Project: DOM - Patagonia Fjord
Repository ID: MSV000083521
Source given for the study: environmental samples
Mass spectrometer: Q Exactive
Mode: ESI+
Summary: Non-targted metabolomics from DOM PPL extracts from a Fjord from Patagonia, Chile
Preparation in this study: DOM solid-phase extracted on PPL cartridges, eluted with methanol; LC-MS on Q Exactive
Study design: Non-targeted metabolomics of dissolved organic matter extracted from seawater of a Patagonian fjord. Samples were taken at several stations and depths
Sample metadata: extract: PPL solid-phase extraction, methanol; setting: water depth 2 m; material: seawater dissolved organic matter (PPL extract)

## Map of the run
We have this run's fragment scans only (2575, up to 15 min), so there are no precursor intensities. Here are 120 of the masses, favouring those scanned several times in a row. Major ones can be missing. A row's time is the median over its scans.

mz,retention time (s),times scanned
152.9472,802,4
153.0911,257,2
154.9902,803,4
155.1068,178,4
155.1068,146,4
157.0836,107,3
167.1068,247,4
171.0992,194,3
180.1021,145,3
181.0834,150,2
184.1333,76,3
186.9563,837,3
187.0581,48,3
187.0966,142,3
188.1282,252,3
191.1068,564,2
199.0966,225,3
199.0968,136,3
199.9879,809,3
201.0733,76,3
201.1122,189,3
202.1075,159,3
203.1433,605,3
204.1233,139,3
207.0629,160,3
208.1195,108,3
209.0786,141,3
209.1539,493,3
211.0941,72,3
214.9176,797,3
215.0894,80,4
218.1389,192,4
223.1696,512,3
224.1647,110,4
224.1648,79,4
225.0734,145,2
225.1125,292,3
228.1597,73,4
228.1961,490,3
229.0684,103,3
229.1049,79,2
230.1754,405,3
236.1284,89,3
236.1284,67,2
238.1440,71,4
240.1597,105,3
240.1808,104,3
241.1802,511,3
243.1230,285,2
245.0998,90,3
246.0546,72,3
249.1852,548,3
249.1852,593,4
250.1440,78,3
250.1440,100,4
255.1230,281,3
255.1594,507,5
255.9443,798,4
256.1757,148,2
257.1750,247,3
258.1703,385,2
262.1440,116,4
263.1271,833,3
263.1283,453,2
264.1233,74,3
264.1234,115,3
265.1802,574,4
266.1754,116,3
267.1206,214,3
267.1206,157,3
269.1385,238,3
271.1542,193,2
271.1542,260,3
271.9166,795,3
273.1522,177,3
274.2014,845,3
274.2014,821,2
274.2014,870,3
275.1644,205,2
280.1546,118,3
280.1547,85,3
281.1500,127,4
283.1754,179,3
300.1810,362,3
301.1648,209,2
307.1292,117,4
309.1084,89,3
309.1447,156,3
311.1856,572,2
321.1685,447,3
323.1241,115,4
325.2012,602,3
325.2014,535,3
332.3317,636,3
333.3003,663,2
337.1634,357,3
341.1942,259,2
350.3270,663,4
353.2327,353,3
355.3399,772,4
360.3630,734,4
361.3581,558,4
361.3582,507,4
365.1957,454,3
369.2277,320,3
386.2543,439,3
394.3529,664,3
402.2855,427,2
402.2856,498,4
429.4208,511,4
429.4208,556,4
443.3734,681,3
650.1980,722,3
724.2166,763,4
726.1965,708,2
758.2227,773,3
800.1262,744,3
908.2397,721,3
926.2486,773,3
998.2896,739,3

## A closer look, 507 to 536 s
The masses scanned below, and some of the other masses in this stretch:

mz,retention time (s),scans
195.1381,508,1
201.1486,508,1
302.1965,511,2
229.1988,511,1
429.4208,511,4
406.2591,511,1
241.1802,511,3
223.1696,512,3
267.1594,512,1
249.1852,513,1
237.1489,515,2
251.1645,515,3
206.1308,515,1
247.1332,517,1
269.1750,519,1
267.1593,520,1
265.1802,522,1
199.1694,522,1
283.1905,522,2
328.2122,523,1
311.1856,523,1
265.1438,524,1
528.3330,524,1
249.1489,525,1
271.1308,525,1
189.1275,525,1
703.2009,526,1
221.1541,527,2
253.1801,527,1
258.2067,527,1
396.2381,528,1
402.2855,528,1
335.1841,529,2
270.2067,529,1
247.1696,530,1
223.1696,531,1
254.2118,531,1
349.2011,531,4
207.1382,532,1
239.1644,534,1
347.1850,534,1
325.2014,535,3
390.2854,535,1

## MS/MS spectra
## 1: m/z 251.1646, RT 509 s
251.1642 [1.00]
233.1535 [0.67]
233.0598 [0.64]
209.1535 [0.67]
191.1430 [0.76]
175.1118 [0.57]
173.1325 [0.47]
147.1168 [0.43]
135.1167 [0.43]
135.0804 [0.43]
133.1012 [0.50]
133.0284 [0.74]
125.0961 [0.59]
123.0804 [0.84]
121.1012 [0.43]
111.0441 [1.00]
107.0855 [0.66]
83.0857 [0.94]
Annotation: C15H23O3+; most likely C15H22O3 as [M+H]+. No structure assigned. Estimated probability 0.80.
Peak formulas, by exact mass: 251.1642 C15H23O3+ precursor; 233.1535 C15H21O2+; 209.1535 C13H21O2+; 191.1430 C13H19O+; 175.1118 C12H15O+; 173.1325 C13H17+; 147.1168 C11H15+; 135.1167 C10H15+; 133.0284 C8H5O2+; 125.0961 C8H13O+; 111.0441 C6H7O2+; 107.0855 C8H11+; 83.0857 C6H11+

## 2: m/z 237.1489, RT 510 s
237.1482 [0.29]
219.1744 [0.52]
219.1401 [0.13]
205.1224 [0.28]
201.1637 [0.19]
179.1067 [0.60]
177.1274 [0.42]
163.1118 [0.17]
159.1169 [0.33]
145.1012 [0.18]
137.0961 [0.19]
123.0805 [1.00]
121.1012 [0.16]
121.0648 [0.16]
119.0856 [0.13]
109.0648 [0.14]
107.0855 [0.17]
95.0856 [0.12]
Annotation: Ion formula C14H21O3+; adduct and structure open. Estimated probability 1.00.
Peak formulas, by exact mass: 237.1482 C14H21O3+ precursor; 205.1224 C13H17O2+; 179.1067 C11H15O2+; 177.1274 C12H17O+; 163.1118 C11H15O+; 159.1169 C12H15+; 145.1012 C11H13+; 137.0961 C9H13O+; 121.0648 C8H9O+; 119.0856 C9H11+; 109.0648 C7H9O+; 107.0855 C8H11+; 95.0856 C7H11+
Chance of each structure for C14H20O3 [M+H]+: CC(=O)C=C(C)C12OOC(C=C1C)CC2(C)C: 19%; CC(=O)C=C(C)C12OC1(C)C1OC1CC2(C)C: 5%; not listed: 76%

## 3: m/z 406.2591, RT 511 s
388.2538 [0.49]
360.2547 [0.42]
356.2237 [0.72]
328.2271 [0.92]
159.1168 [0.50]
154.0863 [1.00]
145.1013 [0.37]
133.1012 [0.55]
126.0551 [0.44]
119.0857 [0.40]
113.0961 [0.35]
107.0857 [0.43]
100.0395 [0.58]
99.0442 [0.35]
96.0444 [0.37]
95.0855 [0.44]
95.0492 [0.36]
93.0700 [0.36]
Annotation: Ion formula C23H36NO5+; adduct and structure open. Estimated probability 1.00.
Peak formulas, by exact mass: 328.2271 C21H30NO2+; 159.1168 C12H15+; 154.0863 C8H12NO2+; 145.1013 C11H13+; 126.0551 C6H8NO2+; 119.0857 C9H11+; 113.0961 C7H13O+; 107.0857 C8H11+; 100.0395 C4H6NO2+; 99.0442 C5H7O2+; 96.0444 C5H6NO+; 95.0855 C7H11+; 95.0492 C6H7O+; 93.0700 C7H9+

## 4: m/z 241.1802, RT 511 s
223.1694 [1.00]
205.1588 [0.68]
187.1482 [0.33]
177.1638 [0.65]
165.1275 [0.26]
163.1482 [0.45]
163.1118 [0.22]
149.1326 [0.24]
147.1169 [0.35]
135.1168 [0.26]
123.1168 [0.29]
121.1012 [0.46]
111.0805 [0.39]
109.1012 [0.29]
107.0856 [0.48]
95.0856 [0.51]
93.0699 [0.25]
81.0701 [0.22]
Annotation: C14H25O3+; most likely C14H24O3 as [M+H]+. No structure assigned. Estimated probability 0.93.
Peak formulas, by exact mass: 223.1694 C14H23O2+; 205.1588 C14H21O+; 187.1482 C14H19+; 177.1638 C13H21+; 165.1275 C11H17O+; 163.1482 C12H19+; 163.1118 C11H15O+; 149.1326 C11H17+; 147.1169 C11H15+; 135.1168 C10H15+; 123.1168 C9H15+; 111.0805 C7H11O+; 109.1012 C8H13+; 107.0856 C8H11+; 95.0856 C7H11+; 93.0699 C7H9+; 81.0701 C6H9+

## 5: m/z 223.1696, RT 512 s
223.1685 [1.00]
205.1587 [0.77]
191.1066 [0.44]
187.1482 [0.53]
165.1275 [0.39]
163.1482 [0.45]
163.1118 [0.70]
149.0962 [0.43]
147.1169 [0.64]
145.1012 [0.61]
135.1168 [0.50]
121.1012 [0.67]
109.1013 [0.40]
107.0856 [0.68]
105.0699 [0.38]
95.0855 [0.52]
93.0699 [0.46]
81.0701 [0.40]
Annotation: Comes out with scan 4, and the two masses fit one molecule, C14H24O3, as [M+H]+ there and [M+H-H2O]+ here. So this ion is probably C14H23O2+.
Peak formulas, by exact mass: 223.1685 C14H23O2+ precursor; 205.1587 C14H21O+; 187.1482 C14H19+; 165.1275 C11H17O+; 163.1482 C12H19+; 163.1118 C11H15O+; 147.1169 C11H15+; 145.1012 C11H13+; 135.1168 C10H15+; 109.1013 C8H13+; 107.0856 C8H11+; 105.0699 C8H9+; 95.0855 C7H11+; 93.0699 C7H9+; 81.0701 C6H9+

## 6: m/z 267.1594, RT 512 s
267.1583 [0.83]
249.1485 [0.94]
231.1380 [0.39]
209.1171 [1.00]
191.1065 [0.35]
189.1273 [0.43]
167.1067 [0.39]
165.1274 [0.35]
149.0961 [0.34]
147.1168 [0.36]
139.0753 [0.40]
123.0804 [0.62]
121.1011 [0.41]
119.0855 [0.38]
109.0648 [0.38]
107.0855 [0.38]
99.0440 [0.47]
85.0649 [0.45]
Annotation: Ion formula C15H23O4+; adduct and structure open. Estimated probability 1.00.
Peak formulas, by exact mass: 267.1583 C15H23O4+ precursor; 249.1485 C15H21O3+; 231.1380 C15H19O2+; 209.1171 C12H17O3+; 191.1065 C12H15O2+; 189.1273 C13H17O+; 167.1067 C10H15O2+; 165.1274 C11H17O+; 147.1168 C11H15+; 139.0753 C8H11O2+; 119.0855 C9H11+; 109.0648 C7H9O+; 107.0855 C8H11+; 99.0440 C5H7O2+; 85.0649 C5H9O+

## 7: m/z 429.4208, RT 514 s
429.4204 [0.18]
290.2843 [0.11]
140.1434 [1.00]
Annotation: C29H53N2+; most likely C29H52N2 as [M+H]+. No structure assigned. Estimated probability 0.97.
Peak formulas, by exact mass: 429.4204 C29H53N2+ precursor; 290.2843 C20H36N+; 140.1434 C9H18N+
Chance of each structure for C29H52N2 [M+H]+: CC(C)=CCNCCCCN(CC=C(C)C)CC1C(C)=CCC2C(C)(C)CCCC12C: 43%; not listed: 57%

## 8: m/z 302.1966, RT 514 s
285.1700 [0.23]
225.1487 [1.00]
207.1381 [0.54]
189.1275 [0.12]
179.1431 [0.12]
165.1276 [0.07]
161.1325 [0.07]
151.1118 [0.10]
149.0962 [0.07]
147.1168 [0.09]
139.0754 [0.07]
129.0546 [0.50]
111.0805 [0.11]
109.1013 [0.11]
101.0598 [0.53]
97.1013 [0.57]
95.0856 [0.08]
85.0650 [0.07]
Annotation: C15H28NO5+; most likely C15H24O5 as [M+NH4]+. No structure assigned. Estimated probability 0.99.
Peak formulas, by exact mass: 285.1700 C15H25O5+; 225.1487 C13H21O3+; 207.1381 C13H19O2+; 189.1275 C13H17O+; 179.1431 C12H19O+; 165.1276 C11H17O+; 161.1325 C12H17+; 151.1118 C10H15O+; 147.1168 C11H15+; 139.0754 C8H11O2+; 129.0546 C6H9O3+; 111.0805 C7H11O+; 109.1013 C8H13+; 101.0598 C5H9O2+; 97.1013 C7H13+; 95.0856 C7H11+; 85.0650 C5H9O+

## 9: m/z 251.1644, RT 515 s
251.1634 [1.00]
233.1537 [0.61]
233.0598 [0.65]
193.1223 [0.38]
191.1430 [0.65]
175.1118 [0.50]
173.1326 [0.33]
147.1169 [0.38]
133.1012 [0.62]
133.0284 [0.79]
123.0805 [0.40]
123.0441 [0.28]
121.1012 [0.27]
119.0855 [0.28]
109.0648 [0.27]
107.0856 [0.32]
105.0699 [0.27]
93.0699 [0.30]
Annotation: Ion formula C15H23O3+; adduct and structure open. Estimated probability 1.00.
Peak formulas, by exact mass: 251.1634 C15H23O3+ precursor; 233.1537 C15H21O2+; 193.1223 C12H17O2+; 191.1430 C13H19O+; 175.1118 C12H15O+; 173.1326 C13H17+; 147.1169 C11H15+; 133.0284 C8H5O2+; 123.0441 C7H7O2+; 119.0855 C9H11+; 109.0648 C7H9O+; 107.0856 C8H11+; 105.0699 C8H9+; 93.0699 C7H9+

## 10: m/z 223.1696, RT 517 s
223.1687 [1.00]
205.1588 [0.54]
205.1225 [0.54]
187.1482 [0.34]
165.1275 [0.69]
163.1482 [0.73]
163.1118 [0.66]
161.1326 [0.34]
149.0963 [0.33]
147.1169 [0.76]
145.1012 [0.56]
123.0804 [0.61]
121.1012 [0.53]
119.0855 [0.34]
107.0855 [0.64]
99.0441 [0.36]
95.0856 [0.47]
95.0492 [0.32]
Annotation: Appears at about the same time as scan 4, and together they fit one molecule, C14H24O3, as [M+H]+ there and [M+H-H2O]+ here. The ion is then C14H23O2+.
Peak formulas, by exact mass: 223.1687 C14H23O2+ precursor; 205.1588 C14H21O+; 187.1482 C14H19+; 165.1275 C11H17O+; 163.1482 C12H19+; 163.1118 C11H15O+; 161.1326 C12H17+; 147.1169 C11H15+; 145.1012 C11H13+; 119.0855 C9H11+; 107.0855 C8H11+; 99.0441 C5H7O2+; 95.0856 C7H11+; 95.0492 C6H7O+

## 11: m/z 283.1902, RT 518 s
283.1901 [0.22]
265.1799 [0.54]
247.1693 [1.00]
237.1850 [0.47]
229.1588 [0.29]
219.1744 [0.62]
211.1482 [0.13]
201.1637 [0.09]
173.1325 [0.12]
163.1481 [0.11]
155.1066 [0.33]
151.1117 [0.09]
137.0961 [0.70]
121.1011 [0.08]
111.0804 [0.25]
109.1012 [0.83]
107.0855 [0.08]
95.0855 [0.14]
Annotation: Ion formula C16H27O4+; adduct and structure open. Estimated probability 1.00.
Peak formulas, by exact mass: 283.1901 C16H27O4+ precursor; 265.1799 C16H25O3+; 247.1693 C16H23O2+; 237.1850 C15H25O2+; 229.1588 C16H21O+; 219.1744 C15H23O+; 211.1482 C16H19+; 201.1637 C15H21+; 173.1325 C13H17+; 163.1481 C12H19+; 155.1066 C9H15O2+; 151.1117 C10H15O+; 137.0961 C9H13O+; 111.0804 C7H11O+; 109.1012 C8H13+; 107.0855 C8H11+; 95.0855 C7H11+

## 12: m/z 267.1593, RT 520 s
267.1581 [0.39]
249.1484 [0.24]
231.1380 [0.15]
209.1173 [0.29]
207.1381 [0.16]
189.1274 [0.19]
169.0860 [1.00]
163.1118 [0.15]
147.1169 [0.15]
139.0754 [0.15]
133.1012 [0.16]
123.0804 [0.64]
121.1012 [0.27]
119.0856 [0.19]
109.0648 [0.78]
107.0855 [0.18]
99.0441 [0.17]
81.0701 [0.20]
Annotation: Ion formula C15H23O4+; adduct and structure open. Estimated probability 1.00.
Peak formulas, by exact mass: 267.1581 C15H23O4+ precursor; 249.1484 C15H21O3+; 231.1380 C15H19O2+; 209.1173 C12H17O3+; 207.1381 C13H19O2+; 189.1274 C13H17O+; 169.0860 C9H13O3+; 163.1118 C11H15O+; 147.1169 C11H15+; 139.0754 C8H11O2+; 119.0856 C9H11+; 109.0648 C7H9O+; 107.0855 C8H11+; 99.0441 C5H7O2+; 81.0701 C6H9+

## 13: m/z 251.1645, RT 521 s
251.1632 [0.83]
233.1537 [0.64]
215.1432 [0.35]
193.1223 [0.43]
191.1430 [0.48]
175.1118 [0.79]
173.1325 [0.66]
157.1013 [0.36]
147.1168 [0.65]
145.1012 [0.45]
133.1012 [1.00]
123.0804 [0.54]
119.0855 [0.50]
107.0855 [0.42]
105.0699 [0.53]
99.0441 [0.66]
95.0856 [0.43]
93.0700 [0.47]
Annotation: Ion formula C15H23O3+; adduct and structure open. Estimated probability 1.00.
Peak formulas, by exact mass: 251.1632 C15H23O3+ precursor; 233.1537 C15H21O2+; 215.1432 C15H19O+; 193.1223 C12H17O2+; 191.1430 C13H19O+; 175.1118 C12H15O+; 173.1325 C13H17+; 157.1013 C12H13+; 147.1168 C11H15+; 145.1012 C11H13+; 119.0855 C9H11+; 107.0855 C8H11+; 105.0699 C8H9+; 99.0441 C5H7O2+; 95.0856 C7H11+; 93.0700 C7H9+

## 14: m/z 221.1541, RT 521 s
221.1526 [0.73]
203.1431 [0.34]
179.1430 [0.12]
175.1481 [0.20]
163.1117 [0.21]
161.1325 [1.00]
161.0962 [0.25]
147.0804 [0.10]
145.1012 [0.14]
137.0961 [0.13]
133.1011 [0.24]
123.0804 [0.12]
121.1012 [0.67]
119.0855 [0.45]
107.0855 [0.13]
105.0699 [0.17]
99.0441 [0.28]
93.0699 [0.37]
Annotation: Ion formula C14H21O2+; adduct and structure open. Estimated probability 1.00.
Peak formulas, by exact mass: 221.1526 C14H21O2+ precursor; 203.1431 C14H19O+; 179.1430 C12H19O+; 175.1481 C13H19+; 163.1117 C11H15O+; 161.1325 C12H17+; 161.0962 C11H13O+; 147.0804 C10H11O+; 145.1012 C11H13+; 137.0961 C9H13O+; 119.0855 C9H11+; 107.0855 C8H11+; 105.0699 C8H9+; 99.0441 C5H7O2+; 93.0699 C7H9+

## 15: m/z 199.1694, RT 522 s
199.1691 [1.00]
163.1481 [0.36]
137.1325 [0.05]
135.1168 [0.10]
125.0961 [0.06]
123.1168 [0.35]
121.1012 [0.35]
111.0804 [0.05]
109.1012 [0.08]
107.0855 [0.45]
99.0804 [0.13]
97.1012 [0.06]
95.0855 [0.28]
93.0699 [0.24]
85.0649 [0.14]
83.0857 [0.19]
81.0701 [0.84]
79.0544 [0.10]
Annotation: Ion formula C12H23O2+; adduct and structure open. Estimated probability 1.00.
Peak formulas, by exact mass: 199.1691 C12H23O2+ precursor; 163.1481 C12H19+; 137.1325 C10H17+; 135.1168 C10H15+; 125.0961 C8H13O+; 123.1168 C9H15+; 111.0804 C7H11O+; 109.1012 C8H13+; 107.0855 C8H11+; 99.0804 C6H11O+; 97.1012 C7H13+; 95.0855 C7H11+; 93.0699 C7H9+; 85.0649 C5H9O+; 83.0857 C6H11+; 81.0701 C6H9+; 79.0544 C6H7+

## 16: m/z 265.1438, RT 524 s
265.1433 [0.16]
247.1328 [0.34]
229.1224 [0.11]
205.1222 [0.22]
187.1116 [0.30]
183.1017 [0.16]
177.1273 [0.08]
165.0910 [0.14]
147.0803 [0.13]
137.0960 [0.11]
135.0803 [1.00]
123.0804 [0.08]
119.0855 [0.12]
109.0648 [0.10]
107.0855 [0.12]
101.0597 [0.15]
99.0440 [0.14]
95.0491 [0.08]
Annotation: Ion formula C15H21O4+; adduct and structure open. Estimated probability 1.00.
Peak formulas, by exact mass: 265.1433 C15H21O4+ precursor; 247.1328 C15H19O3+; 229.1224 C15H17O2+; 205.1222 C13H17O2+; 187.1116 C13H15O+; 183.1017 C10H15O3+; 177.1273 C12H17O+; 165.0910 C10H13O2+; 147.0803 C10H11O+; 137.0960 C9H13O+; 119.0855 C9H11+; 109.0648 C7H9O+; 107.0855 C8H11+; 101.0597 C5H9O2+; 99.0440 C5H7O2+; 95.0491 C6H7O+

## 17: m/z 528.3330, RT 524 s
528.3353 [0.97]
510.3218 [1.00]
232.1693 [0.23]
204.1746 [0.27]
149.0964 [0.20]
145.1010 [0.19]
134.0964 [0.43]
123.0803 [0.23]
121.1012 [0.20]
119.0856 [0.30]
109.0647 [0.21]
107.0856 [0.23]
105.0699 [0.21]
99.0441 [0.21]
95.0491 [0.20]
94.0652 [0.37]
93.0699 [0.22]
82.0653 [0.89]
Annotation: Ion formula C31H46NO6+; adduct and structure open. Estimated probability 0.98.
Peak formulas, by exact mass: 528.3353 C31H46NO6+ precursor; 510.3218 C31H44NO5+; 232.1693 C15H22NO+; 204.1746 C14H22N+; 145.1010 C11H13+; 134.0964 C9H12N+; 119.0856 C9H11+; 109.0647 C7H9O+; 107.0856 C8H11+; 105.0699 C8H9+; 99.0441 C5H7O2+; 95.0491 C6H7O+; 94.0652 C6H8N+; 93.0699 C7H9+; 82.0653 C5H8N+

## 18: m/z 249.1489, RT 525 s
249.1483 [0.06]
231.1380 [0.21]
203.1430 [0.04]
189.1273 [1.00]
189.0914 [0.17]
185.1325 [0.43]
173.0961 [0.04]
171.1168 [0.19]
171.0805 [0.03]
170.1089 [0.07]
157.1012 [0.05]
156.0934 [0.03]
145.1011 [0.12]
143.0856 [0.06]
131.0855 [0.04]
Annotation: C15H21O3+; most likely C15H20O3 as [M+H]+. No structure assigned. Estimated probability 0.74.
Peak formulas, by exact mass: 249.1483 C15H21O3+ precursor; 231.1380 C15H19O2+; 189.1273 C13H17O+; 189.0914 C12H13O2+; 185.1325 C14H17+; 171.1168 C13H15+; 157.1012 C12H13+; 145.1011 C11H13+; 143.0856 C11H11+

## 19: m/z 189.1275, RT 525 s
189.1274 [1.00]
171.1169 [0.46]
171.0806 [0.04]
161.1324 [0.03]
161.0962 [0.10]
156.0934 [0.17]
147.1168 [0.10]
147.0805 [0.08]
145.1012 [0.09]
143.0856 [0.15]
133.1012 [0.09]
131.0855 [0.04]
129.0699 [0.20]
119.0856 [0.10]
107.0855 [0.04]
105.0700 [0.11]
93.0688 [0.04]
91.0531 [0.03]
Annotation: Ion formula C13H17O+; adduct and structure open. Estimated probability 1.00.
Peak formulas, by exact mass: 189.1274 C13H17O+ precursor; 171.1169 C13H15+; 161.1324 C12H17+; 161.0962 C11H13O+; 156.0934 C12H12+•; 147.1168 C11H15+; 147.0805 C10H11O+; 145.1012 C11H13+; 143.0856 C11H11+; 131.0855 C10H11+; 129.0699 C10H9+; 119.0856 C9H11+; 107.0855 C8H11+; 105.0700 C8H9+

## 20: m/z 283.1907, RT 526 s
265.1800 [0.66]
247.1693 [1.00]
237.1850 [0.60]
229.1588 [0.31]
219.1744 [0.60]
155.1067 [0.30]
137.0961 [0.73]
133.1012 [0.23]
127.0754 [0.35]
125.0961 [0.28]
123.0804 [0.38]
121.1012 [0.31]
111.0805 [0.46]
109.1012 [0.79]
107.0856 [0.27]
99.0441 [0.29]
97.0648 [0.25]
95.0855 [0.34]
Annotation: Ion formula C16H27O4+; adduct and structure open. Estimated probability 1.00.
Peak formulas, by exact mass: 265.1800 C16H25O3+; 247.1693 C16H23O2+; 237.1850 C15H25O2+; 229.1588 C16H21O+; 219.1744 C15H23O+; 155.1067 C9H15O2+; 137.0961 C9H13O+; 127.0754 C7H11O2+; 125.0961 C8H13O+; 111.0805 C7H11O+; 109.1012 C8H13+; 107.0856 C8H11+; 99.0441 C5H7O2+; 97.0648 C6H9O+; 95.0855 C7H11+

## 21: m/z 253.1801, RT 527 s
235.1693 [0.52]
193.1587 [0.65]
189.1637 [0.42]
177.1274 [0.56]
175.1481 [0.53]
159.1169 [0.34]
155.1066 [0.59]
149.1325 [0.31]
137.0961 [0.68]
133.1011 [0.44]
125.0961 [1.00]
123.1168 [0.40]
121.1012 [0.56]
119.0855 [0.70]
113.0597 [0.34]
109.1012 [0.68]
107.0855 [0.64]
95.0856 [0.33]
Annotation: Ion formula C15H25O3+; adduct and structure open. Estimated probability 1.00.
Peak formulas, by exact mass: 235.1693 C15H23O2+; 193.1587 C13H21O+; 189.1637 C14H21+; 177.1274 C12H17O+; 175.1481 C13H19+; 159.1169 C12H15+; 155.1066 C9H15O2+; 149.1325 C11H17+; 137.0961 C9H13O+; 125.0961 C8H13O+; 123.1168 C9H15+; 119.0855 C9H11+; 113.0597 C6H9O2+; 109.1012 C8H13+; 107.0855 C8H11+; 95.0856 C7H11+

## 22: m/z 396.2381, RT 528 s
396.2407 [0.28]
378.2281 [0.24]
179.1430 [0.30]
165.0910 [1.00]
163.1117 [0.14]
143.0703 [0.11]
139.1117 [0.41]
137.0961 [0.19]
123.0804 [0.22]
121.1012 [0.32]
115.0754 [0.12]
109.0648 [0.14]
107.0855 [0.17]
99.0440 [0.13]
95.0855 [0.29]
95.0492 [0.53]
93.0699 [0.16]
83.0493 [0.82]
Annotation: Ion formula C21H34NO6+; adduct and structure open. Estimated probability 1.00.
Peak formulas, by exact mass: 396.2407 C21H34NO6+ precursor; 378.2281 C21H32NO5+; 179.1430 C12H19O+; 165.0910 C10H13O2+; 163.1117 C11H15O+; 143.0703 C7H11O3+; 139.1117 C9H15O+; 137.0961 C9H13O+; 115.0754 C6H11O2+; 109.0648 C7H9O+; 107.0855 C8H11+; 99.0440 C5H7O2+; 95.0855 C7H11+; 95.0492 C6H7O+; 93.0699 C7H9+; 83.0493 C5H7O+

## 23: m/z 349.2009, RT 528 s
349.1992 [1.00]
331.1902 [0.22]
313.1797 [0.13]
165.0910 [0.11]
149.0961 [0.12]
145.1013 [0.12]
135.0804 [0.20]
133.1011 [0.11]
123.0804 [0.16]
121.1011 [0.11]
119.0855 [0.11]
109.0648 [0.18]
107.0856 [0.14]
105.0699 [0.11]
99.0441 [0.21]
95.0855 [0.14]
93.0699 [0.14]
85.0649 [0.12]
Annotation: Ion formula C20H29O5+; adduct and structure open. Estimated probability 0.99.
Peak formulas, by exact mass: 349.1992 C20H29O5+ precursor; 331.1902 C20H27O4+; 313.1797 C20H25O3+; 165.0910 C10H13O2+; 145.1013 C11H13+; 119.0855 C9H11+; 109.0648 C7H9O+; 107.0856 C8H11+; 105.0699 C8H9+; 99.0441 C5H7O2+; 95.0855 C7H11+; 93.0699 C7H9+; 85.0649 C5H9O+

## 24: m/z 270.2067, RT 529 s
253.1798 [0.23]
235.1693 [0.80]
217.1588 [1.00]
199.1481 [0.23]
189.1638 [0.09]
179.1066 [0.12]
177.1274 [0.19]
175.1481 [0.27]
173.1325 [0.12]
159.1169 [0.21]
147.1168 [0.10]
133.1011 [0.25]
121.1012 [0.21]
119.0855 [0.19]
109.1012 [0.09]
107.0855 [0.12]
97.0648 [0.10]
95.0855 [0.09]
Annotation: C15H28NO3+; most likely C15H24O3 as [M+NH4]+. No structure assigned. Estimated probability 1.00.
Peak formulas, by exact mass: 253.1798 C15H25O3+; 235.1693 C15H23O2+; 217.1588 C15H21O+; 199.1481 C15H19+; 189.1638 C14H21+; 177.1274 C12H17O+; 175.1481 C13H19+; 173.1325 C13H17+; 159.1169 C12H15+; 147.1168 C11H15+; 119.0855 C9H11+; 109.1012 C8H13+; 107.0855 C8H11+; 97.0648 C6H9O+; 95.0855 C7H11+

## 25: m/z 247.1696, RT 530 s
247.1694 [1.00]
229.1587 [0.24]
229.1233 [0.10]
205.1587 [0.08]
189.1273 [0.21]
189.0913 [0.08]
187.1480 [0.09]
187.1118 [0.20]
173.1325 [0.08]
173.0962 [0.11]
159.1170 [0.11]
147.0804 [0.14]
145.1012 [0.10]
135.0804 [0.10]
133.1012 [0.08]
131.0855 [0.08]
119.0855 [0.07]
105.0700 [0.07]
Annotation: Ion formula C16H23O2+; adduct and structure open. Estimated probability 1.00.
Peak formulas, by exact mass: 247.1694 C16H23O2+ precursor; 229.1587 C16H21O+; 205.1587 C14H21O+; 189.1273 C13H17O+; 189.0913 C12H13O2+; 187.1480 C14H19+; 187.1118 C13H15O+; 173.1325 C13H17+; 173.0962 C12H13O+; 159.1170 C12H15+; 147.0804 C10H11O+; 145.1012 C11H13+; 131.0855 C10H11+; 119.0855 C9H11+; 105.0700 C8H9+

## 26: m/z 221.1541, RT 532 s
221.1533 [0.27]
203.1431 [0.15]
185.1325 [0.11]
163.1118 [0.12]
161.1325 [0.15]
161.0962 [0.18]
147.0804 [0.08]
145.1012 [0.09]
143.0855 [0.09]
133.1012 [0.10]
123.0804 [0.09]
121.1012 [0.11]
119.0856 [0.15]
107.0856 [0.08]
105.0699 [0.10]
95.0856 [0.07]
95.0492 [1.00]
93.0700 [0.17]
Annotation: Ion formula C14H21O2+; adduct and structure open. Estimated probability 1.00.
Peak formulas, by exact mass: 221.1533 C14H21O2+ precursor; 203.1431 C14H19O+; 185.1325 C14H17+; 163.1118 C11H15O+; 161.1325 C12H17+; 161.0962 C11H13O+; 147.0804 C10H11O+; 145.1012 C11H13+; 143.0855 C11H11+; 119.0856 C9H11+; 107.0856 C8H11+; 105.0699 C8H9+; 95.0856 C7H11+; 95.0492 C6H7O+; 93.0700 C7H9+

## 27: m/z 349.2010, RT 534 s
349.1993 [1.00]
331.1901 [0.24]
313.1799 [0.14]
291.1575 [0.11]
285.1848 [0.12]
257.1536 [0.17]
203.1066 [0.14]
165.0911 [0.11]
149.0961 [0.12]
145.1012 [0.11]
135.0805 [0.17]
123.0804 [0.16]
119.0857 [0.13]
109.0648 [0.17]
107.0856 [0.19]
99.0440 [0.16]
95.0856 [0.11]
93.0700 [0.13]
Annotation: Ion formula C20H29O5+; adduct and structure open. Estimated probability 0.99.
Peak formulas, by exact mass: 349.1993 C20H29O5+ precursor; 331.1901 C20H27O4+; 313.1799 C20H25O3+; 285.1848 C19H25O2+; 257.1536 C17H21O2+; 203.1066 C13H15O2+; 165.0911 C10H13O2+; 145.1012 C11H13+; 119.0857 C9H11+; 109.0648 C7H9O+; 107.0856 C8H11+; 99.0440 C5H7O2+; 95.0856 C7H11+; 93.0700 C7H9+

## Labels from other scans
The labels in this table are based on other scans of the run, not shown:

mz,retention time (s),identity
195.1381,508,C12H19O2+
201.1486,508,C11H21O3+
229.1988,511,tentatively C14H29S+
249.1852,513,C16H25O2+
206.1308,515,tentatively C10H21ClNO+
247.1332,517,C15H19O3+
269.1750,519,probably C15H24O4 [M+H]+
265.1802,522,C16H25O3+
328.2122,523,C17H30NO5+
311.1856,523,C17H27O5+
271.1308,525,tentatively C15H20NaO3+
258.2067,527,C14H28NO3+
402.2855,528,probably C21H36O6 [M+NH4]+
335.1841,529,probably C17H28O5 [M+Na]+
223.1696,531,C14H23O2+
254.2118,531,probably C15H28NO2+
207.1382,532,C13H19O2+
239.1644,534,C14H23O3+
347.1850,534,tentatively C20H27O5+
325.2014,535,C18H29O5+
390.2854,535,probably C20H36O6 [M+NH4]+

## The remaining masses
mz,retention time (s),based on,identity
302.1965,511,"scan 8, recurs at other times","probably C15H24O5 [M+NH4]+ (perhaps background, or a peak's tail)"
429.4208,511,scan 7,probably C29H52N2 [M+H]+
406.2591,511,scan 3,C23H36NO5+
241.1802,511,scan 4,probably C14H24O3 [M+H]+
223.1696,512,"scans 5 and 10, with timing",probably [M+H-H2O]+ of the molecule that gives 241.1802 (C14H24O3)
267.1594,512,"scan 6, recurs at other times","C15H23O4+ (perhaps background, or a peak's tail)"
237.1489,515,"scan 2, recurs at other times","C14H21O3+ (perhaps background, or a peak's tail)"
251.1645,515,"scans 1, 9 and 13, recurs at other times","probably C15H22O3 [M+H]+ (perhaps background, or a peak's tail)"
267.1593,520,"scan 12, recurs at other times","C15H23O4+ (perhaps background, or a peak's tail)"
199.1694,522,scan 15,C12H23O2+
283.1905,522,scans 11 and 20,C16H27O4+
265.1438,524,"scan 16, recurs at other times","C15H21O4+ (perhaps background, or a peak's tail)"
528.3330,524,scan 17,C31H46NO6+
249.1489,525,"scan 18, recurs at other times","probably C15H20O3 [M+H]+ (perhaps background, or a peak's tail)"
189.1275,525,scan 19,C13H17O+
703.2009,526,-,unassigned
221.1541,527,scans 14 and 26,C14H21O2+
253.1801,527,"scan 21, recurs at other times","C15H25O3+ (perhaps background, or a peak's tail)"
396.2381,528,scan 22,C21H34NO6+
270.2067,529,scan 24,probably C15H24O3 [M+NH4]+
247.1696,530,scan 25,C16H23O2+
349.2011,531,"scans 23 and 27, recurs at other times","C20H29O5+ (perhaps background, or a peak's tail)"

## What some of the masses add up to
- At 511 s, 2 masses probably come from one molecule, C14H24O3: 241.1802 [M+H]+ and 223.1696 [M+H-H2O]+.